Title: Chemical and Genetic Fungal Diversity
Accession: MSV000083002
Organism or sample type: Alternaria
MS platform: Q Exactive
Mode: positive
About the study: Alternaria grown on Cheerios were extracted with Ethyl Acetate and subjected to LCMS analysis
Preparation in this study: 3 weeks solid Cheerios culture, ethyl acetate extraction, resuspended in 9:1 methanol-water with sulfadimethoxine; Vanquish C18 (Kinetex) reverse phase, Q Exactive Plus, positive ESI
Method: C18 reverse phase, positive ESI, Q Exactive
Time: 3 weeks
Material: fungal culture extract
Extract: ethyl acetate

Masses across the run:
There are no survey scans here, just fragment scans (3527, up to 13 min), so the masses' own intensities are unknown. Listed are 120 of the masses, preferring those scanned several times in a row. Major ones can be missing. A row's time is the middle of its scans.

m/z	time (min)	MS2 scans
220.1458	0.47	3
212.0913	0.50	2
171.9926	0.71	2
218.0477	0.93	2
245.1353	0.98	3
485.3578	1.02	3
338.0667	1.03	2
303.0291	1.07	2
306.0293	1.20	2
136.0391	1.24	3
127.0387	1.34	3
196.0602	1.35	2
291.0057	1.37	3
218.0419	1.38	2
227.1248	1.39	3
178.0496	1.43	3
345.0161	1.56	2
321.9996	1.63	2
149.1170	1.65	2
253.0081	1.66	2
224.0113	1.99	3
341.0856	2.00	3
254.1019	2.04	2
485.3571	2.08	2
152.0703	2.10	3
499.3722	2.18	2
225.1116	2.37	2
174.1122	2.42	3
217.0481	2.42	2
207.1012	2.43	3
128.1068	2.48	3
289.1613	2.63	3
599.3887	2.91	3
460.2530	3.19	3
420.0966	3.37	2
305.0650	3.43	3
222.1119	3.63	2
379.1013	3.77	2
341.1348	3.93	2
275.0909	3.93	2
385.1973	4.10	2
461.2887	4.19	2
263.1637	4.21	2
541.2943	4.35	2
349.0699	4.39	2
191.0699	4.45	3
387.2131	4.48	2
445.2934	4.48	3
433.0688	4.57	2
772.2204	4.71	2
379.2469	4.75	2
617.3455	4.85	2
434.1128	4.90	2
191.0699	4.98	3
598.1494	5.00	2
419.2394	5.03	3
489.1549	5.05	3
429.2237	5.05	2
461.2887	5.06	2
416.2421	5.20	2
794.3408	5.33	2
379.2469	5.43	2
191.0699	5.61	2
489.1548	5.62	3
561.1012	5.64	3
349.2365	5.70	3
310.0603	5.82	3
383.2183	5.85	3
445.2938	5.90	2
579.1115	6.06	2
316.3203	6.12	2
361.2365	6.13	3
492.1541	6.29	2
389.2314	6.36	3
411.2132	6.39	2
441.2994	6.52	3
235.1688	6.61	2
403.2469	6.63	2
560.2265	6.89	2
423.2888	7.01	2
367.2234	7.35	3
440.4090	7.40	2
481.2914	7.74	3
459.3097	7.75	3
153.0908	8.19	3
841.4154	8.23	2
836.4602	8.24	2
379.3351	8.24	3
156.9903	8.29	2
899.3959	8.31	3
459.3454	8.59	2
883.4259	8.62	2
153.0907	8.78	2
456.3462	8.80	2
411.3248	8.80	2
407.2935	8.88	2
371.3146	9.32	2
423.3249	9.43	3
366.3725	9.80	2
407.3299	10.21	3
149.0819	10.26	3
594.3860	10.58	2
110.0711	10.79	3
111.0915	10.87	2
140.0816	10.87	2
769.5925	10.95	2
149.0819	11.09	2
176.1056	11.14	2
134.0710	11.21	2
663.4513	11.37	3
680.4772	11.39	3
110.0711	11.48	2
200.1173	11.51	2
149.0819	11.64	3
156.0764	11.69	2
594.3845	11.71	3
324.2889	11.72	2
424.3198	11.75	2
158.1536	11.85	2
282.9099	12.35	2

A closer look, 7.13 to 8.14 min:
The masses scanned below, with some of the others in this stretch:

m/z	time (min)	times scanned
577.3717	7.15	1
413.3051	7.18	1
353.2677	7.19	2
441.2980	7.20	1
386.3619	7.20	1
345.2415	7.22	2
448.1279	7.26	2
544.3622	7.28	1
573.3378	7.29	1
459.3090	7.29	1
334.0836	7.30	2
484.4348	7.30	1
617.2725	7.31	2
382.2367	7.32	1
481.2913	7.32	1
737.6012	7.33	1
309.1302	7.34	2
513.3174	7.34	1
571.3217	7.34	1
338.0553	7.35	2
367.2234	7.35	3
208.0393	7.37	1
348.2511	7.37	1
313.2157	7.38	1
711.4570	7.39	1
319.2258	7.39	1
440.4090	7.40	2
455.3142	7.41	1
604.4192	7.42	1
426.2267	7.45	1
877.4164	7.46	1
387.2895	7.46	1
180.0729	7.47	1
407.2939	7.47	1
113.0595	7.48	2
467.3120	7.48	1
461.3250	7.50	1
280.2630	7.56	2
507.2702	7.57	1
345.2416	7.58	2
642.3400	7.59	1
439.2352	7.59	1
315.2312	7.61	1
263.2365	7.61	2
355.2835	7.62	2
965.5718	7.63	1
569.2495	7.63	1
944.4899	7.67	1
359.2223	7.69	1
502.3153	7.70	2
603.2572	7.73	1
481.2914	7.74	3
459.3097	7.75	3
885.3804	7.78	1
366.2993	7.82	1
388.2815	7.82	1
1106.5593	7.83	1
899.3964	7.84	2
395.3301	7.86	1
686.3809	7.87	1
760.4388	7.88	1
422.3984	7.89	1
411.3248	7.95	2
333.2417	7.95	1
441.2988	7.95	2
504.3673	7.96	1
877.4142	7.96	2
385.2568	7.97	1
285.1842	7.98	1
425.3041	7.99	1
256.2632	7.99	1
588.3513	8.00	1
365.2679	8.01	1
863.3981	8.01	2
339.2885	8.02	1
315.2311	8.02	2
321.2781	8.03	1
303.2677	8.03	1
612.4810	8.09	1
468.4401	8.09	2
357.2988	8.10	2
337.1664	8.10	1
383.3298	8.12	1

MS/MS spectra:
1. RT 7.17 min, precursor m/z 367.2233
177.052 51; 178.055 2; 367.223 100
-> Tentative composition C22H32NaO3+. (p = 0.81). Class: Prenol lipids.
Peaks:
177.052: C8H10NaO3+ (loss of C14H22)
367.223: precursor
Chance of each structure for C22H32O3 [M+Na]+:
Tricycloalternarene 4a, COC1CCC(=O)C2=C1OC1(C)CC=C(C(C)CCC=C(C)C)C1C2 19%
Tricycloalternarene 4b, COC1CCC2=C(CC3C(C(C)CCC=C(C)C)=CCC3(C)O2)C1=O 16%
something else 65%

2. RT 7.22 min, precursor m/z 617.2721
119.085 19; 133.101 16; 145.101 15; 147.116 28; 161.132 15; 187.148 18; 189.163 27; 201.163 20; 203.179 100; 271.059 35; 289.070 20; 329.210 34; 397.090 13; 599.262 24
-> Formula candidates: C36H41O9+ 0.78. If right, neutral C36H40O9, [M+H]+. Under C36H41O9+: assigned ions: 599.262 C36H39O8+, 397.090 C21H17O8+, 329.210 C21H29O3+, 289.070 C15H13O6+, 271.059 C15H11O5+, 203.179 C15H23+, 201.163 C15H21+, 189.163 C14H21+, 187.148 C14H19+, 161.132 C12H17+, 147.116 C11H15+, 145.101 C11H13+, 133.101 C10H13+, 119.085 C9H11+. Mass differences fit H2O to 599.262.

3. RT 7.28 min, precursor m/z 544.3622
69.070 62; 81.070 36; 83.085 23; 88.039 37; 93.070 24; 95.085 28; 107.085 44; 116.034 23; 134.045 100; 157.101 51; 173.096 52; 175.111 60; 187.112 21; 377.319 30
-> Tentative composition C32H50NO6+. This scan alone may not settle the call. (p = 0.89).
Peaks:
69.070: C5H9+
81.070: C6H9+
83.085: C6H11+
88.039: C3H6NO2+
93.070: C7H9+
95.085: C7H11+
107.085: C8H11+
116.034: C4H6NO3+
134.045: C4H8NO4+
157.101: C12H13+
173.096: C12H13O+
175.111: C12H15O+
187.112: C13H15O+
377.319: C28H41+ (loss of C4H9NO6)

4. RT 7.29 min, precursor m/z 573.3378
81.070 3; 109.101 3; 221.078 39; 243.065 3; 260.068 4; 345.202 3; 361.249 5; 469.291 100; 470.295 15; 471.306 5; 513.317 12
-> Tentative composition C31H50NaO8+. (p = 0.60).
Peaks:
221.078: C10H14NaO4+
361.249: C24H34NaO+
469.291: C27H42NaO5+ (loss of C4H8O3)
471.306: C27H44NaO5+ (loss of C4H6O3)
513.317: C29H46NaO6+ (loss of C2H4O2)

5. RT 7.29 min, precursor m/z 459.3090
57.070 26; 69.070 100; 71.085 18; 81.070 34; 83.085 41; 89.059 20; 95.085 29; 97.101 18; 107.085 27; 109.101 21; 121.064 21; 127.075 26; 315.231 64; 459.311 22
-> Ion C28H43O5+, likely [M+H]+ of C28H42O5; structure open. (p = 0.85).
Peaks:
57.070: C4H9+
69.070: C5H9+
71.085: C5H11+
81.070: C6H9+
83.085: C6H11+
95.085: C7H11+
97.101: C7H13+
107.085: C8H11+
109.101: C8H13+
121.064: C8H9O+
127.075: C7H11O2+
315.231: C21H31O2+ (loss of C7H12O3)
459.311: precursor
Chance of each structure for C28H42O5 [M+H]+:
Chaxine B, CC(C)C(C)C=CC(C)C1CCC2C(=CC(=O)OC3(C)CCC(O)CC3=O)C(=O)CCC21C 9%
CC(C)C(C)C=CC(C)C1CCC2C34CCC5C6OOC6CCC5(C)C3C(OO4)C(=O)C12C 6%
something else 85%

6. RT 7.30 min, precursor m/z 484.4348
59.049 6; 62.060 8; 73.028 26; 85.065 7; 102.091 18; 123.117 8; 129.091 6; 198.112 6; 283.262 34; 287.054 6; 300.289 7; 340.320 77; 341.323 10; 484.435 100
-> Tentative composition C29H58NO4+. (p = 0.88).
Peaks:
59.049: C3H7O+
62.060: C2H8NO+
73.028: C3H5O2+
85.065: C5H9O+
102.091: C5H12NO+
123.117: C9H15+
129.091: C7H13O2+
198.112: C10H16NO3+
283.262: C18H35O2+
300.289: C18H38NO2+ (loss of C11H20O2)
340.320: C21H42NO2+ (loss of C8H16O2)
484.435: precursor

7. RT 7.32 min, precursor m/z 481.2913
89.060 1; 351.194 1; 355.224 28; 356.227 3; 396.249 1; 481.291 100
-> Elutes with scan 5, and the two masses fit one molecule, C28H42O5, as [M+H]+ there and [M+Na]+ here. That would make the ion C28H42NaO5+.
Peaks:
355.224: C21H32NaO3+ (loss of C7H10O2)
481.291: precursor

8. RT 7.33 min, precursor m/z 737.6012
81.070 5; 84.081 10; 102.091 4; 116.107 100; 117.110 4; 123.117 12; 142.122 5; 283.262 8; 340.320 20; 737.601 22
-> Formula candidates: C43H81N2O7+ 0.51. Under C43H81N2O7+: assigned product ions: 340.320 C21H42NO2+, 283.262 C18H35O2+, 142.122 C8H16NO+, 123.117 C9H15+, 116.107 C6H14NO+, 102.091 C5H12NO+, 84.081 C5H10N+, 81.070 C6H9+.

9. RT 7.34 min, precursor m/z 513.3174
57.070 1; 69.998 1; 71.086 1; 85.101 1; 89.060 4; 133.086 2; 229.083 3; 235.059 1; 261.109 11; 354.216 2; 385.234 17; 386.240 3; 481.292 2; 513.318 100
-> Tentative composition C29H46NaO6+. (p = 0.51).
Peaks:
57.070: C4H9+
71.086: C5H11+
85.101: C6H13+
229.083: C12H14NaO3+
235.059: C12H11O5+
261.109: C13H18NaO4+
354.216: C21H31NaO3+•
385.234: C22H34NaO4+ (loss of C7H12O2)
481.292: C28H42NaO5+ (loss of CH4O)
513.318: precursor

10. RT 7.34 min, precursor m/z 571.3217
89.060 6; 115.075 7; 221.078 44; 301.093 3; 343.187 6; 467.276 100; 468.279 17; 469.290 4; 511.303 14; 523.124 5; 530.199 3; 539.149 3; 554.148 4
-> Small ions: 115.075 C6H11O2+, 89.060 C4H9O2+.

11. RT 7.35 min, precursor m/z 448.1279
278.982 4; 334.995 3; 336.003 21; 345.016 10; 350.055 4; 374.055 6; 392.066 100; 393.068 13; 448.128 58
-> Likely metal adduct ion. (p = 0.50)

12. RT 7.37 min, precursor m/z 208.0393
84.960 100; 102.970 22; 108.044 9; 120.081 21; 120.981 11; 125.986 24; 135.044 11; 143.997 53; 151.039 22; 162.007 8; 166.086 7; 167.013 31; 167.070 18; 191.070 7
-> Likely calcium adduct ion: CaC7H10N3O2+. This scan alone may not settle the call. (p = 0.77)

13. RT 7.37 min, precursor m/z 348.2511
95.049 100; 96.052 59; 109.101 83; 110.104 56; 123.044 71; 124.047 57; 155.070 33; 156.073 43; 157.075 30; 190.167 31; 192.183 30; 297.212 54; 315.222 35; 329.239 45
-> Small ions: 155.070 C8H11O3+, 123.044 C7H7O2+, 109.101 C8H13+, 95.049 C6H7O+.

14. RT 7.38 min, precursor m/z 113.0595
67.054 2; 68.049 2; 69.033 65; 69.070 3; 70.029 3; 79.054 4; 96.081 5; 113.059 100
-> [M+H-H2O]+ of C6H10O3; best candidate, uncertain: (Hydroxyethyl)methacrylate, C=C(C)C(=O)OCCO. (p = 0.67).
Peaks:
69.033: C4H5O+ (loss of C2H4O)
69.070: C5H9+ (loss of CO2)
113.059: precursor
Chance of each structure for C6H10O3 [M+H-H2O]+:
(Hydroxyethyl)methacrylate, C=C(C)C(=O)OCCO 67%
something else 33%

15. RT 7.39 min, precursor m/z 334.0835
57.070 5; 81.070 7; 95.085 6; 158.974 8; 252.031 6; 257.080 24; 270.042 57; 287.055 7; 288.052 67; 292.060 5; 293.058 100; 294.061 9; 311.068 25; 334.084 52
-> Small ions: 95.085 C7H11+, 81.070 C6H9+, 57.070 C4H9+.

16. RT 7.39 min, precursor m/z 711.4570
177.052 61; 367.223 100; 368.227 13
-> Tentative composition C44H64NaO6+. (p = 0.72). Class: Prenol lipids.
Peaks:
177.052: C8H10NaO3+
367.223: C22H32NaO3+

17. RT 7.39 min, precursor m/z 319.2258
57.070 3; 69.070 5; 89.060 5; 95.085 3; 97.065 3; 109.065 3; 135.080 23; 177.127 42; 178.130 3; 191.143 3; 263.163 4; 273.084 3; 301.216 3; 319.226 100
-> Ion C20H31O3+, likely [M+H]+ of C20H30O3; structure open. (p = 0.74).
Peaks:
57.070: C4H9+
69.070: C5H9+
95.085: C7H11+
97.065: C6H9O+
109.065: C7H9O+
135.080: C9H11O+ (loss of C11H20O2)
177.127: C12H17O+ (loss of C8H14O2)
191.143: C13H19O+ (loss of C7H12O2)
263.163: C16H23O3+ (loss of C4H8)
301.216: C20H29O2+ (loss of H2O)
319.226: precursor

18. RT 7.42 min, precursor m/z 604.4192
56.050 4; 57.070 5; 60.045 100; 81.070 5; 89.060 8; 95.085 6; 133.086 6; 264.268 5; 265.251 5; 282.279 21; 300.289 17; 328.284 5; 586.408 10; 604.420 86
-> Tentative composition C35H58NO7+. (p = 0.61).
Peaks:
57.070: C4H9+
60.045: C2H6NO+
81.070: C6H9+
95.085: C7H11+
264.268: C18H34N+
282.279: C18H36NO+
300.289: C18H38NO2+
328.284: C19H38NO3+
586.408: C35H56NO6+ (loss of H2O)
604.420: precursor

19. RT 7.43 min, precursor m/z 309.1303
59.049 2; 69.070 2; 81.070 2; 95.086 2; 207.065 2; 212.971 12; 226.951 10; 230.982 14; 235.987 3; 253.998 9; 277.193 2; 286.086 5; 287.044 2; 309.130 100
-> Tentative composition C14H22NaO6+. This scan alone may not settle the call.

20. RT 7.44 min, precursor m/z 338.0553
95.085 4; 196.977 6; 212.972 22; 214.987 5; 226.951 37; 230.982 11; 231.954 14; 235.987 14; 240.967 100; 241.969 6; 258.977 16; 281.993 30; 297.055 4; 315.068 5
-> Likely inorganic or metal-containing ion. (p = 0.80)

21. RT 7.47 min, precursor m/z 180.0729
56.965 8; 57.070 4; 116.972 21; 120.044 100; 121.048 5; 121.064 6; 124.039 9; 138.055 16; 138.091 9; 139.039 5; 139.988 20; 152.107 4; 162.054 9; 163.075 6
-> No annotation.

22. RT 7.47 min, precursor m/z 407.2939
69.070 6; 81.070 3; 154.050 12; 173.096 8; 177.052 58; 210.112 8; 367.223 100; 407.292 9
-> Tentative composition C28H39O2+. Another ion of the same compound would help confirm this. Much of the strong signal is not assigned to this ion.

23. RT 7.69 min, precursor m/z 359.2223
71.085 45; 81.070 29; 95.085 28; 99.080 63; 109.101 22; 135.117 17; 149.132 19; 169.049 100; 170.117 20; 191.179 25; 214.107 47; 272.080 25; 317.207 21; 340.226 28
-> Small ions: 170.117 C9H16NO2+, 169.049 C8H9O4+, 149.132 C11H17+, 135.117 C10H15+, 109.101 C8H13+, 99.080 C6H11O+, 95.085 C7H11+, 81.070 C6H9+, 71.085 C5H11+.

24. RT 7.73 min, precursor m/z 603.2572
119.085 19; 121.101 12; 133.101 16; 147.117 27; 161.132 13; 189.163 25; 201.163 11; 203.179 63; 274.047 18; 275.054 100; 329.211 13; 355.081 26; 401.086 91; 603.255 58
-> Formula C35H38O9 ([M+H]+), rings plus double bonds: 17. No structure assigned.
Peaks:
119.085: C9H11+
121.101: C9H13+
133.101: C10H13+
147.117: C11H15+
161.132: C12H17+
189.163: C14H21+
201.163: C15H21+
203.179: C15H23+
274.047: C14H10O6+•
275.054: C14H11O6+
329.211: C21H29O3+
355.081: C19H15O7+
401.086: C20H17O9+
603.255: precursor

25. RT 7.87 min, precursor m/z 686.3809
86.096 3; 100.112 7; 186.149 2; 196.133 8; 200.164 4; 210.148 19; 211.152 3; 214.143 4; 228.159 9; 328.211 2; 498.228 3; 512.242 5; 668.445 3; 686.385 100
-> Small ions: 100.112 C6H14N+, 86.096 C5H12N+.

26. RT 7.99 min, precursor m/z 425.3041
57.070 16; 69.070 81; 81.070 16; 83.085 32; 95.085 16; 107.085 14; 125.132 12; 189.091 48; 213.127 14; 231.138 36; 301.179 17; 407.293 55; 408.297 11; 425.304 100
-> Ion formula C28H41O3+; adduct and structure open. (p = 1.00).
Peaks:
57.070: C4H9+
69.070: C5H9+
81.070: C6H9+
83.085: C6H11+
95.085: C7H11+
107.085: C8H11+
125.132: C9H17+
189.091: C12H13O2+
213.127: C15H17O+
231.138: C15H19O2+ (loss of C13H22O)
301.179: C19H25O3+ (loss of C9H16)
407.293: C28H39O2+ (loss of H2O)
425.304: precursor

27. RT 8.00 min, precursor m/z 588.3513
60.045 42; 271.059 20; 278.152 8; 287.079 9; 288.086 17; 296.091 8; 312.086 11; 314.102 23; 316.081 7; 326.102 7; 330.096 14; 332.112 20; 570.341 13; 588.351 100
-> Tentative composition C33H50NO8+. (p = 0.63).
Peaks:
60.045: C2H6NO+
271.059: C15H11O5+
287.079: C15H13NO5+•
288.086: C15H14NO5+
296.091: C17H14NO4+
312.086: C17H14NO5+
314.102: C17H16NO5+
316.081: C16H14NO6+
330.096: C17H16NO6+
332.112: C17H18NO6+
570.341: C33H48NO7+ (loss of H2O)
588.351: precursor

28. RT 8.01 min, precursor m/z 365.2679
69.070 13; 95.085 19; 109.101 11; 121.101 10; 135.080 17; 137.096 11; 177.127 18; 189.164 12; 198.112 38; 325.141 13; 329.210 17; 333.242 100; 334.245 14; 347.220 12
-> Ion C22H37O4+, likely [M+H]+ of C22H36O4; structure open. (p = 0.91).
Peaks:
69.070: C5H9+
95.085: C7H11+
109.101: C8H13+
121.101: C9H13+
135.080: C9H11O+
137.096: C9H13O+
177.127: C12H17O+ (loss of C10H20O3)
189.164: C14H21+ (loss of C8H16O4)
333.242: C21H33O3+ (loss of CH4O)

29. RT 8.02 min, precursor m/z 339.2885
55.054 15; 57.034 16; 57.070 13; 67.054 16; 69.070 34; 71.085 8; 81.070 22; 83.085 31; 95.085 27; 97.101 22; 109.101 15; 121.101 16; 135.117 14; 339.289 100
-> Ion formula C21H39O3+; adduct and structure open. (p = 1.00). Class: Glycerolipids. May be an in-source fragment.
Peaks:
55.054: C4H7+
57.034: C3H5O+
57.070: C4H9+
67.054: C5H7+
69.070: C5H9+
71.085: C5H11+
81.070: C6H9+
83.085: C6H11+
95.085: C7H11+
97.101: C7H13+
109.101: C8H13+
121.101: C9H13+
135.117: C10H15+
339.289: precursor

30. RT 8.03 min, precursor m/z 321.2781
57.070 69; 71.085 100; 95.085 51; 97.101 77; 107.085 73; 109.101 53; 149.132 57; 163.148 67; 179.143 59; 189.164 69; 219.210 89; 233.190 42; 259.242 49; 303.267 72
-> Ion formula C21H37O2+; adduct and structure open. (p = 0.99).
Peaks:
57.070: C4H9+
71.085: C5H11+
95.085: C7H11+
97.101: C7H13+
107.085: C8H11+
109.101: C8H13+
149.132: C11H17+ (loss of C10H20O2)
163.148: C12H19+ (loss of C9H18O2)
179.143: C12H19O+ (loss of C9H18O)
189.164: C14H21+ (loss of C7H16O2)
219.210: C16H27+ (loss of C5H10O2)
233.190: C16H25O+ (loss of C5H12O)
259.242: C19H31+ (loss of C2H6O2)
303.267: C21H35O+ (loss of H2O)

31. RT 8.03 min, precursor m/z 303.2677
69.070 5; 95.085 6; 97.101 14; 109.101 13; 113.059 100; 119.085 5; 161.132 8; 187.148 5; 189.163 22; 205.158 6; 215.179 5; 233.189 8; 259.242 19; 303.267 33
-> Ion formula C21H35O+; adduct and structure open.

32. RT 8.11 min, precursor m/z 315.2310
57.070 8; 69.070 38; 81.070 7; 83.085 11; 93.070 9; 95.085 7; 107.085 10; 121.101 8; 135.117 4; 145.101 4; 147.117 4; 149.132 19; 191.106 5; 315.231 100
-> Ion formula C21H31O2+; adduct and structure open. (p = 1.00).
Peaks:
57.070: C4H9+
69.070: C5H9+
81.070: C6H9+
83.085: C6H11+
93.070: C7H9+
95.085: C7H11+
107.085: C8H11+
121.101: C9H13+ (loss of C12H18O2)
135.117: C10H15+ (loss of C11H16O2)
145.101: C11H13+ (loss of C10H18O2)
147.117: C11H15+ (loss of C10H16O2)
149.132: C11H17+ (loss of C10H14O2)
191.106: C12H15O2+ (loss of C9H16)
315.231: precursor

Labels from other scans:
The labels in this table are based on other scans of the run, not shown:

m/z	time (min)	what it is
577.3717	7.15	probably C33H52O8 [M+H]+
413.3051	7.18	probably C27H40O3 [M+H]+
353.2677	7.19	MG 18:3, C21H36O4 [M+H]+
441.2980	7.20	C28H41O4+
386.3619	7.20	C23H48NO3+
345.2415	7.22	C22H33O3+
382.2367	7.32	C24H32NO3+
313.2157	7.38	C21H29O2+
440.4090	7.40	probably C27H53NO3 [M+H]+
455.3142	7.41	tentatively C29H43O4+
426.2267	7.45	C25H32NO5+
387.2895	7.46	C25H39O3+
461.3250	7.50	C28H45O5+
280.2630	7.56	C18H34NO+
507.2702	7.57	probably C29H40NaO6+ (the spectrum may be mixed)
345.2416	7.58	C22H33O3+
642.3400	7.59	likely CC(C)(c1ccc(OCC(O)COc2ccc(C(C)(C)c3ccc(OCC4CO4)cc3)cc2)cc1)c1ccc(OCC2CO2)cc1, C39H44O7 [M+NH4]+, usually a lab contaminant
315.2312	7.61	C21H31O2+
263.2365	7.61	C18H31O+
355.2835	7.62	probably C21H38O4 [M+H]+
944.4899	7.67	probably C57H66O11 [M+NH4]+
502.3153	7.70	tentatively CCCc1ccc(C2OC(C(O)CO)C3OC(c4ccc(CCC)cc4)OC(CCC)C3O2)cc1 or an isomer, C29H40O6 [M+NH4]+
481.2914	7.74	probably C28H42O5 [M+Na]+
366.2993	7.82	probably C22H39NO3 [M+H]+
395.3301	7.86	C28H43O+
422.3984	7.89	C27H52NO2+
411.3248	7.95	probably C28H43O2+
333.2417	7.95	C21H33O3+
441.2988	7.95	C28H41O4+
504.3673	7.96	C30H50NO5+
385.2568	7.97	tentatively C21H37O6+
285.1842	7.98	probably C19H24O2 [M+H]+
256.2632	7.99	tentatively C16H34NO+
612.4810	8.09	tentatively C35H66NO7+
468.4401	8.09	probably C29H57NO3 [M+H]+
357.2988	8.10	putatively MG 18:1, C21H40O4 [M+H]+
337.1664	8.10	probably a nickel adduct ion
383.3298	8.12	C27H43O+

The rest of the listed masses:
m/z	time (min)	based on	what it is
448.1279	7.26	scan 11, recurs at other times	probably a metal adduct ion (perhaps background, or a peak's tail)
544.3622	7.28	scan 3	tentatively C32H50NO6+
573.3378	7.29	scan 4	tentatively C31H50NaO8+
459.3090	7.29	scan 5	probably C28H42O5 [M+H]+
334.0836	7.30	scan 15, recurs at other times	unassigned (perhaps background, or a peak's tail)
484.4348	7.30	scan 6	tentatively C29H58NO4+
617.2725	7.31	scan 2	unassigned
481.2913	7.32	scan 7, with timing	probably [M+Na]+ of the molecule that gives 459.3090 (C28H42O5)
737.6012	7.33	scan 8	unassigned
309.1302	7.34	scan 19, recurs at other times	tentatively C14H22NaO6+ (perhaps background, or a peak's tail)
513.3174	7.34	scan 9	tentatively C29H46NaO6+
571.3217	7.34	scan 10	unassigned
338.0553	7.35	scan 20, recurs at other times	probably an inorganic or metal-containing ion (perhaps background, or a peak's tail)
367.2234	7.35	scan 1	tentatively C22H32NaO3+
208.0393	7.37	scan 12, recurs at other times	probably a calcium adduct ion (perhaps background, or a peak's tail)
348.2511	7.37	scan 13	unassigned
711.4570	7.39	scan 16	tentatively C44H64NaO6+
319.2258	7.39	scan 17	probably C20H30O3 [M+H]+
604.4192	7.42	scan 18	tentatively C35H58NO7+
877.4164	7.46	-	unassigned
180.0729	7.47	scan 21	unassigned
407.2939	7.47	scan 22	tentatively C28H39O2+ (the spectrum may be mixed)
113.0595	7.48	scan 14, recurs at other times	tentatively (Hydroxyethyl)methacrylate, C6H10O3 [M+H-H2O]+, usually a lab contaminant (perhaps background, or a peak's tail)
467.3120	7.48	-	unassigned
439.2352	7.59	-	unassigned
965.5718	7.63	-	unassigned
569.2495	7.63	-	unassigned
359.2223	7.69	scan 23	unassigned
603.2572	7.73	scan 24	probably C35H38O9 [M+H]+
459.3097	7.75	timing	probably [M+H]+ of the molecule that gives 481.2914 (C28H42O5)
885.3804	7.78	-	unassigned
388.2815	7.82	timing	probably [M+Na]+ of the molecule that gives 366.2993 (C22H39NO3)
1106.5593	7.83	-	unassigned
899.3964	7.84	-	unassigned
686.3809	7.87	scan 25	unassigned
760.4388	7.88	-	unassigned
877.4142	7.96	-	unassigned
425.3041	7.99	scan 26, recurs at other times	C28H41O3+ (perhaps background, or a peak's tail)
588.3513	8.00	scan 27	tentatively C33H50NO8+
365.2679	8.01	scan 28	probably C22H36O4 [M+H]+
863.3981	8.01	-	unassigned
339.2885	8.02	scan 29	C21H39O3+
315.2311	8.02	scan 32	C21H31O2+
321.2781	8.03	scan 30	C21H37O2+
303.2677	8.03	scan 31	probably C21H35O+

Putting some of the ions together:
- At 7.29 min, 2 masses probably come from one molecule, C28H42O5: 459.3090 [M+H]+ and 481.2913 [M+Na]+.
- At 7.74 min, 2 masses probably come from one molecule, C28H42O5: 481.2914 [M+Na]+ and 459.3097 [M+H]+.
- At 7.82 min, 2 masses probably come from one molecule, C22H39NO3: 366.2993 [M+H]+ and 388.2815 [M+Na]+.